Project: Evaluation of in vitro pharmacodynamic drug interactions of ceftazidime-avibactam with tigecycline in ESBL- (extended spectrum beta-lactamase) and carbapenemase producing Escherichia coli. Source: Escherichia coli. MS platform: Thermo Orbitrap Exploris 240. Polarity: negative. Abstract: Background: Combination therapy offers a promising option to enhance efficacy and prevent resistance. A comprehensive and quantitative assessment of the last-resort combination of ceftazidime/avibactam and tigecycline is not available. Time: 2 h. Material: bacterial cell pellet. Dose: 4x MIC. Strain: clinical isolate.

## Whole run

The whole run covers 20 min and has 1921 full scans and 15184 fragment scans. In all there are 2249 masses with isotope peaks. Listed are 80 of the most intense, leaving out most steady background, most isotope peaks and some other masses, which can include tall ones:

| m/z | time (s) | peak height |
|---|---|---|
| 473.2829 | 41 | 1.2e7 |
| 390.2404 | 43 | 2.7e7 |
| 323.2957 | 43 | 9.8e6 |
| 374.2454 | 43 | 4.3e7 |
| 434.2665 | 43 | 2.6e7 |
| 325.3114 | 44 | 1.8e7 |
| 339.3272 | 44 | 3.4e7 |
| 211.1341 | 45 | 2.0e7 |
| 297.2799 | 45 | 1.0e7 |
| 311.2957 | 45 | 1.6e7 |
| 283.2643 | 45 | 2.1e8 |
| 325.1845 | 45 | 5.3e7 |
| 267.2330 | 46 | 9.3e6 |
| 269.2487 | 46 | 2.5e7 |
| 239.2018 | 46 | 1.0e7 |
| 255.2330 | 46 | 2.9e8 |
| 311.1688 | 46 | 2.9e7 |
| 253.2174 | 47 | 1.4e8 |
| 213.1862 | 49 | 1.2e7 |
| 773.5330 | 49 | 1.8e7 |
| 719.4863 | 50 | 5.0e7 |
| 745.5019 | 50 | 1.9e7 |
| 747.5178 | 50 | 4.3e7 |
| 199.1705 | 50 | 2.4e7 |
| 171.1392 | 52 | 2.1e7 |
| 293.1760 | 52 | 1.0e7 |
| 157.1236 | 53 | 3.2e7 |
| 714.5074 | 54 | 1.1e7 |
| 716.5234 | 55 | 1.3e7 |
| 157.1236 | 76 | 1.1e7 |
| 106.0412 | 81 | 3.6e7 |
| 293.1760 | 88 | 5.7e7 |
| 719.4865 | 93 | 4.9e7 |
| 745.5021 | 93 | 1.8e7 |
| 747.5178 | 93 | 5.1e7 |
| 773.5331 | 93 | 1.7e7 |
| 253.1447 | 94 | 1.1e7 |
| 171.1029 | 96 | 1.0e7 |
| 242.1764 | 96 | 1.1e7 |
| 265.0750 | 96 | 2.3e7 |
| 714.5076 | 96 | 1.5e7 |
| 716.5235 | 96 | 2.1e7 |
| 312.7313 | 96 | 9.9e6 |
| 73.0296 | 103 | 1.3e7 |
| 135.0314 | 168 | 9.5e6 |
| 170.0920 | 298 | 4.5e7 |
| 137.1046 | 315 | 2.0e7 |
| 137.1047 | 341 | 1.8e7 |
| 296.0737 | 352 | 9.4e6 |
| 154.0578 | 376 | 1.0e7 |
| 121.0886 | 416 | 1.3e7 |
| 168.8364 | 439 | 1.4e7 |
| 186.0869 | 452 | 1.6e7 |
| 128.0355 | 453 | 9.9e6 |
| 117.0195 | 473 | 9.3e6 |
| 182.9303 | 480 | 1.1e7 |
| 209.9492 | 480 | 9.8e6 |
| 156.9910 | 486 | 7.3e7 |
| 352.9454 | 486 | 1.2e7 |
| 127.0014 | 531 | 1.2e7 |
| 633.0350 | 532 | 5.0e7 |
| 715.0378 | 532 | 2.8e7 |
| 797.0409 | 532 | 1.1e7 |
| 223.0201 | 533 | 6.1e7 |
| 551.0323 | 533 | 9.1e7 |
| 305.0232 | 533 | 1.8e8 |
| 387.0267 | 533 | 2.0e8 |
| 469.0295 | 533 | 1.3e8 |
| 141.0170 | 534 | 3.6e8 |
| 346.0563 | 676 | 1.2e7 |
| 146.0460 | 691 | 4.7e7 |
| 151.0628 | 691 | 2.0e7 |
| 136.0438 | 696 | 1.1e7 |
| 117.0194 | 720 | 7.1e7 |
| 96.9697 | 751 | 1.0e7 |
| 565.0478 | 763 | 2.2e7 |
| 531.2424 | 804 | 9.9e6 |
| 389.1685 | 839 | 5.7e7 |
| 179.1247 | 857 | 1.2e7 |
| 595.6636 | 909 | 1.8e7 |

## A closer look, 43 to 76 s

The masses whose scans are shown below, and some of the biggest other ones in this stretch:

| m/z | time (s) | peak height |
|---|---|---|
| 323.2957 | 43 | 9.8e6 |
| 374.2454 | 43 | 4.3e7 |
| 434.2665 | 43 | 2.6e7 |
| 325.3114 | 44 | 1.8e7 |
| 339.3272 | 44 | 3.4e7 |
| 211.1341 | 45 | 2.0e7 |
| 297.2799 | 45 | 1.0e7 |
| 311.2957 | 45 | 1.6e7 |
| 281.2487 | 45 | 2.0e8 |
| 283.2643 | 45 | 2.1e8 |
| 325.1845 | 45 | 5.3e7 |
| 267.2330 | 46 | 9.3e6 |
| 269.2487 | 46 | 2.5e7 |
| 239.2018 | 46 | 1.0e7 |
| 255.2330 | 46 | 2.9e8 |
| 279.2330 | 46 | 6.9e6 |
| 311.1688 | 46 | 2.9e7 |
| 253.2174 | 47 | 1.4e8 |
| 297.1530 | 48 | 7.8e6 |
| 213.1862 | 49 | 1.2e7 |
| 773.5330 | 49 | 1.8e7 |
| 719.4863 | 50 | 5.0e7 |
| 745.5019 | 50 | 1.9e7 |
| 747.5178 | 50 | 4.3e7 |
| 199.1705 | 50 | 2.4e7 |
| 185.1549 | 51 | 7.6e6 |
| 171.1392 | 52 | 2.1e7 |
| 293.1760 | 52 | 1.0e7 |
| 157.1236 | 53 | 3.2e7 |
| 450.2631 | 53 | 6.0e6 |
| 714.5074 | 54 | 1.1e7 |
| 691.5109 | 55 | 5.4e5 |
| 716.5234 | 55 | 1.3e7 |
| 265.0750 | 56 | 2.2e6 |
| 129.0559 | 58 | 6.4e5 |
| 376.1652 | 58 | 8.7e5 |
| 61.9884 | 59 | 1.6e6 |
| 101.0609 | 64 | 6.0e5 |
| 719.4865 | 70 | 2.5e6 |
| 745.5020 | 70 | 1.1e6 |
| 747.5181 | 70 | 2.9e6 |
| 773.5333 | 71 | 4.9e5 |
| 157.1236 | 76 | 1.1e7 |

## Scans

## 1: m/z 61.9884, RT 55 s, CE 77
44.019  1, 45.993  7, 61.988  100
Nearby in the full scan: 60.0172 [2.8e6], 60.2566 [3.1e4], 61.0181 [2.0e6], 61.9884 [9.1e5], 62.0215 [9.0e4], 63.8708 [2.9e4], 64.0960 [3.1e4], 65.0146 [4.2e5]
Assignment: Ion formula NO3-; adduct and structure open. May be an in-source fragment.

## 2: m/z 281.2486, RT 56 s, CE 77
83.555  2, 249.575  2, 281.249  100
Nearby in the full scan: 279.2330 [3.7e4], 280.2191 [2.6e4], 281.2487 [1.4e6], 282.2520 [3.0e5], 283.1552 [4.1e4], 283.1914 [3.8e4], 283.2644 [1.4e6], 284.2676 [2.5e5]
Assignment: Ion formula C18H33O2-; adduct and structure open. A better scan would help confirm this.

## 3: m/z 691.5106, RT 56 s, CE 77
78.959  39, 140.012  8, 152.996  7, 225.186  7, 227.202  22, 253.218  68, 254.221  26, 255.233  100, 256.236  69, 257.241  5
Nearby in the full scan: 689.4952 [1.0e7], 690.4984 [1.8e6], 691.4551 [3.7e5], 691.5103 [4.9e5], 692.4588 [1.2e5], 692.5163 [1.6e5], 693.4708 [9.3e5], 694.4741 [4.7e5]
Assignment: Likely the lipid PE 32:0 (C37H74NO8P, [M-H]-). The selected precursor is its M+1 isotope peak.

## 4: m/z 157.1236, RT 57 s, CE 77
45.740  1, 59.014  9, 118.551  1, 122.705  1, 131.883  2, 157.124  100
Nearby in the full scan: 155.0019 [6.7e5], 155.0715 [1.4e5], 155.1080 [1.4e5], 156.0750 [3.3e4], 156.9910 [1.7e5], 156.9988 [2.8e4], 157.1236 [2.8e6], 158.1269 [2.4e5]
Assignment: C9H17O2-; most likely C9H18O2 as [M-H]-. No structure assigned. A better scan would help confirm this.
Peak formulas, by exact mass:
  m/z 59.014 C2H3O2- (loss of C7H14)
  m/z 157.124 precursor

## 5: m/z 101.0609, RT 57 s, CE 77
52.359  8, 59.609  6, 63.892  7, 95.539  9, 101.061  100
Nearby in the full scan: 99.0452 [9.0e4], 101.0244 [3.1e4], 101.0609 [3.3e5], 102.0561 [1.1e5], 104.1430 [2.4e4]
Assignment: Best ion formula, uncertain: C5H9O2-. A better scan would help confirm this.

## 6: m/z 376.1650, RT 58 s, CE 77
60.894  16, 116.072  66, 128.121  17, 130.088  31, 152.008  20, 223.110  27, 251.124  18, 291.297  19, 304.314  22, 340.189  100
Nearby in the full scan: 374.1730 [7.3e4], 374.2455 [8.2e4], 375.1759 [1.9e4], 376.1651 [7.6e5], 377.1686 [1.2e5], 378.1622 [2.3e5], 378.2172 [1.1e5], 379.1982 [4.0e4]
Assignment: Ion formula C16H27ClN3O5-; adduct and structure open. This ion alone may not settle the call.

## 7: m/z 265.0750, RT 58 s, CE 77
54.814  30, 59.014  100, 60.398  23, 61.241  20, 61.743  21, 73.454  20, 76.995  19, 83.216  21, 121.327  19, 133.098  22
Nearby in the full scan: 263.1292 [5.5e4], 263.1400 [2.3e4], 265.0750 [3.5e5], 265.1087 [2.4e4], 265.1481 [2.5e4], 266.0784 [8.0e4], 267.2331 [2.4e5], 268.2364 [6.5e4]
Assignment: Best ion formula, uncertain: C10H17O6S-. A better scan would help confirm this. Some main peaks are unassigned, so the spectrum may be mixed.

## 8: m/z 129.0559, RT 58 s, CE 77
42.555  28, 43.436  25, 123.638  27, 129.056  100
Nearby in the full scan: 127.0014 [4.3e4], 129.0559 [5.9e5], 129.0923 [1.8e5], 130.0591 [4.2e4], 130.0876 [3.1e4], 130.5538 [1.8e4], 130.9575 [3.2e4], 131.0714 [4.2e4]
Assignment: Best ion formula, uncertain: C6H9O3-. A better scan would help confirm this.

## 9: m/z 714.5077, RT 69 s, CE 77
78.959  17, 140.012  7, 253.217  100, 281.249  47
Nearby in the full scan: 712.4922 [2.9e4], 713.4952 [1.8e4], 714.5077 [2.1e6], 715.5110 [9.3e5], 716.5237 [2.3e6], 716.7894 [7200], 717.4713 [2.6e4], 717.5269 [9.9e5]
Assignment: [M-H]- of PE 16:1_18:1, C39H74NO8P (rule-based lipid annotation). Chain lengths come from the fragments; sn-positions and double-bond positions are open.
Peak formulas, by exact mass:
  m/z 78.959 O3P-
  m/z 140.012 C2H7NO4P-
  m/z 253.217 C16H29O2-
  m/z 281.249 C18H33O2-

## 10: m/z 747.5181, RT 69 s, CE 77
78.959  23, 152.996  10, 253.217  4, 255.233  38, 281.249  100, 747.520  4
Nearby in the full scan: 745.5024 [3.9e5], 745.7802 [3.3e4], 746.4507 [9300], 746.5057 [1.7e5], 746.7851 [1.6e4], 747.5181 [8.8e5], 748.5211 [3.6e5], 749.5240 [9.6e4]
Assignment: phosphatidylglycerol (or its isomer BMP); PG 16:0_18:1; C40H77O10P; [M-H]-.
Peak formulas, by exact mass:
  m/z 78.959 O3P-
  m/z 152.996 C3H6O5P-
  m/z 253.217 C16H29O2-
  m/z 255.233 C16H31O2-
  m/z 281.249 C18H33O2-
  m/z 747.520 precursor

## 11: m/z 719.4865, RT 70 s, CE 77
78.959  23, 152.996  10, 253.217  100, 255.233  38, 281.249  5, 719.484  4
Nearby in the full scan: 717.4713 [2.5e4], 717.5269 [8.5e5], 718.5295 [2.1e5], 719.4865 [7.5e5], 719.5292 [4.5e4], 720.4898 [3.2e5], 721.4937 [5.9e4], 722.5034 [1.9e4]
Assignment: Fragments are those of a phosphatidylglycerol (or its isomer BMP). Mass fits PG 16:0_16:1, C38H73O10P, as [M-H]-.
Peak formulas, by exact mass:
  m/z 78.959 O3P-
  m/z 152.996 C3H6O5P-
  m/z 253.217 C16H29O2-
  m/z 255.233 C16H31O2-
  m/z 281.249 C18H33O2-
  m/z 719.484 precursor

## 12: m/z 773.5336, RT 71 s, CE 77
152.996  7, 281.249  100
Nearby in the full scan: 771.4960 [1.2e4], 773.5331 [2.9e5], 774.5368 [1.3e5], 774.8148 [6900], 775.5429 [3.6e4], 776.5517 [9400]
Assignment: phosphatidylglycerol (or its isomer BMP); PG 18:1_18:1; C42H79O10P; [M-H]-.
Peak formulas, by exact mass:
  m/z 152.996 C3H6O5P-
  m/z 281.249 C18H33O2-

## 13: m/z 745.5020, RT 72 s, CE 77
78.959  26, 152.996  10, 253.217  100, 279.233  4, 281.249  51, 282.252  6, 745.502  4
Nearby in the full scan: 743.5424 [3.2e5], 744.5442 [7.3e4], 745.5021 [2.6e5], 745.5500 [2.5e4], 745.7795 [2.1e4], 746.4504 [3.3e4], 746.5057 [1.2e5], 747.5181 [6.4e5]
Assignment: The fragments point to phosphatidylglycerol (or its isomer BMP): PG 16:1_18:1, C40H75O10P, [M-H]-.
Peak formulas, by exact mass:
  m/z 78.959 O3P-
  m/z 152.996 C3H6O5P-
  m/z 253.217 C16H29O2-
  m/z 279.233 C18H31O2-
  m/z 281.249 C18H33O2-
  m/z 745.502 precursor

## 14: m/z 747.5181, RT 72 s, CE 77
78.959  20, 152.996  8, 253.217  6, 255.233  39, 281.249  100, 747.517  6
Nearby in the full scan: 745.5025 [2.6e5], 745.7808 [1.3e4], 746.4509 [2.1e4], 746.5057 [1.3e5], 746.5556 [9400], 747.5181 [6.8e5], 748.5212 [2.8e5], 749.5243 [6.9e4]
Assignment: The fragments point to phosphatidylglycerol (or its isomer BMP): PG 16:0_18:1, C40H77O10P, [M-H]-.
Peak formulas, by exact mass:
  m/z 78.959 O3P-
  m/z 152.996 C3H6O5P-
  m/z 253.217 C16H29O2-
  m/z 255.233 C16H31O2-
  m/z 281.249 C18H33O2-
  m/z 747.517 precursor

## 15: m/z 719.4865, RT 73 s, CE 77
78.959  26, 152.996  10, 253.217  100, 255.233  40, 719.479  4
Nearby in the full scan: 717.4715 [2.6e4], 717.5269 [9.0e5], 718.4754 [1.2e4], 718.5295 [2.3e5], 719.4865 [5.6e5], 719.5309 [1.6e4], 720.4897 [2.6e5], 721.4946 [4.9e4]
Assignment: The fragments point to phosphatidylglycerol (or its isomer BMP): PG 16:0_16:1, C38H73O10P, [M-H]-. Double-bond positions are not determined.
Peak formulas, by exact mass:
  m/z 78.959 O3P-
  m/z 152.996 C3H6O5P-
  m/z 253.217 C16H29O2-
  m/z 255.233 C16H31O2-
  m/z 719.479 precursor

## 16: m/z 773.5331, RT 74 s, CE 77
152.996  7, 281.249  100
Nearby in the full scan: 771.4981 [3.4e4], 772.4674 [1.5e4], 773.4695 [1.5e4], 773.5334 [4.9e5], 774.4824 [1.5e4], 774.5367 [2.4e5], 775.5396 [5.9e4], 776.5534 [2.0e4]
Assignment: Level 3: PG 18:1_18:1 | C42H79O10P | [M-H]-. Double-bond positions are not determined.
Peak formulas, by exact mass:
  m/z 152.996 C3H6O5P-
  m/z 281.249 C18H33O2-

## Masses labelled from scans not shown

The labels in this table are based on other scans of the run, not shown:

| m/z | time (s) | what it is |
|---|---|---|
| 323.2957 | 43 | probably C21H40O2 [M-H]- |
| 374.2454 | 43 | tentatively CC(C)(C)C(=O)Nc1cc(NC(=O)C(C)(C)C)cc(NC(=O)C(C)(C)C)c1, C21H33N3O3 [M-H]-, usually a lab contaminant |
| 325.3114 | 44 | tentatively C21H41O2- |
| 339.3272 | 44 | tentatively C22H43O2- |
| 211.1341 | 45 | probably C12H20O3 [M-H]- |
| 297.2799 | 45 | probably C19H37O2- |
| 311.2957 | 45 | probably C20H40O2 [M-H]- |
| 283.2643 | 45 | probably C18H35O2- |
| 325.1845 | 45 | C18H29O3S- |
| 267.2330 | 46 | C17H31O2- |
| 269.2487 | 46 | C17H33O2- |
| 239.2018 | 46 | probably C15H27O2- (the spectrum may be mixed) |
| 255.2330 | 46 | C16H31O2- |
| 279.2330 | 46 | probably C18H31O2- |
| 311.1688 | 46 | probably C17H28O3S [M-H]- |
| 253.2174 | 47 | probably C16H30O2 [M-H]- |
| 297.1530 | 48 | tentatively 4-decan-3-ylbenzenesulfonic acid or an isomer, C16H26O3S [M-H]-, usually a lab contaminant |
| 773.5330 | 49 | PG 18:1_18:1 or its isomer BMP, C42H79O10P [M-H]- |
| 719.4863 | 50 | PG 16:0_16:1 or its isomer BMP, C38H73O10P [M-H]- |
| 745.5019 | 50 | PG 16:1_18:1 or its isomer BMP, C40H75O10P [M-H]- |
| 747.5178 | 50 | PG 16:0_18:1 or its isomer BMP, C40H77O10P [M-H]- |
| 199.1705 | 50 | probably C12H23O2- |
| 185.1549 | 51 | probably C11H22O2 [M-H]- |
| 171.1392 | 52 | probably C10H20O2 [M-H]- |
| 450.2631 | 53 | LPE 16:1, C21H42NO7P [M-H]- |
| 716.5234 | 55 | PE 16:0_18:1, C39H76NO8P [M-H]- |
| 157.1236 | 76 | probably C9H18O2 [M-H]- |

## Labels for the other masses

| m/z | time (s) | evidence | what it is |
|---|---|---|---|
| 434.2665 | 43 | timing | probably [M+CH3COO]- of the molecule that gives 374.2454 (C21H33N3O3), usually a lab contaminant |
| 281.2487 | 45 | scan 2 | probably C18H33O2- |
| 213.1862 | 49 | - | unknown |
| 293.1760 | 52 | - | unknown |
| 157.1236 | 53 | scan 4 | probably C9H18O2 [M-H]- |
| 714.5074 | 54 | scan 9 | PE 16:1_18:1, C39H74NO8P [M-H]- |
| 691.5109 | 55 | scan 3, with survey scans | probably an isotope peak of 688.4918 |
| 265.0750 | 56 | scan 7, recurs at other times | tentatively C10H17O6S- (the spectrum may be mixed) (perhaps background, or a peak's tail) |
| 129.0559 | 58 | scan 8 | tentatively C6H9O3- |
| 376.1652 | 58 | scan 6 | probably C16H27ClN3O5- |
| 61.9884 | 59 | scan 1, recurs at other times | probably NO3- (perhaps background, or a peak's tail) |
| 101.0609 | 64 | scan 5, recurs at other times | tentatively C5H9O2- (perhaps background, or a peak's tail) |
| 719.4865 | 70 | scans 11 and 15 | PG 16:0_16:1 or its isomer BMP, C38H73O10P [M-H]- |
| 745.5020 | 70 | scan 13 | PG 16:1_18:1 or its isomer BMP, C40H75O10P [M-H]- |
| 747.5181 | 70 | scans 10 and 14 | PG 16:0_18:1 or its isomer BMP, C40H77O10P [M-H]- |
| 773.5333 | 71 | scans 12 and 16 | PG 18:1_18:1 or its isomer BMP, C42H79O10P [M-H]- |

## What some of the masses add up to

- At 43 s, 2 masses probably come from one molecule, tentatively CC(C)(C)C(=O)Nc1cc(NC(=O)C(C)(C)C)cc(NC(=O)C(C)(C)C)c1 (C21H33N3O3), usually a lab contaminant: 374.2454 [M-H]- and 434.2665 [M+CH3COO]-.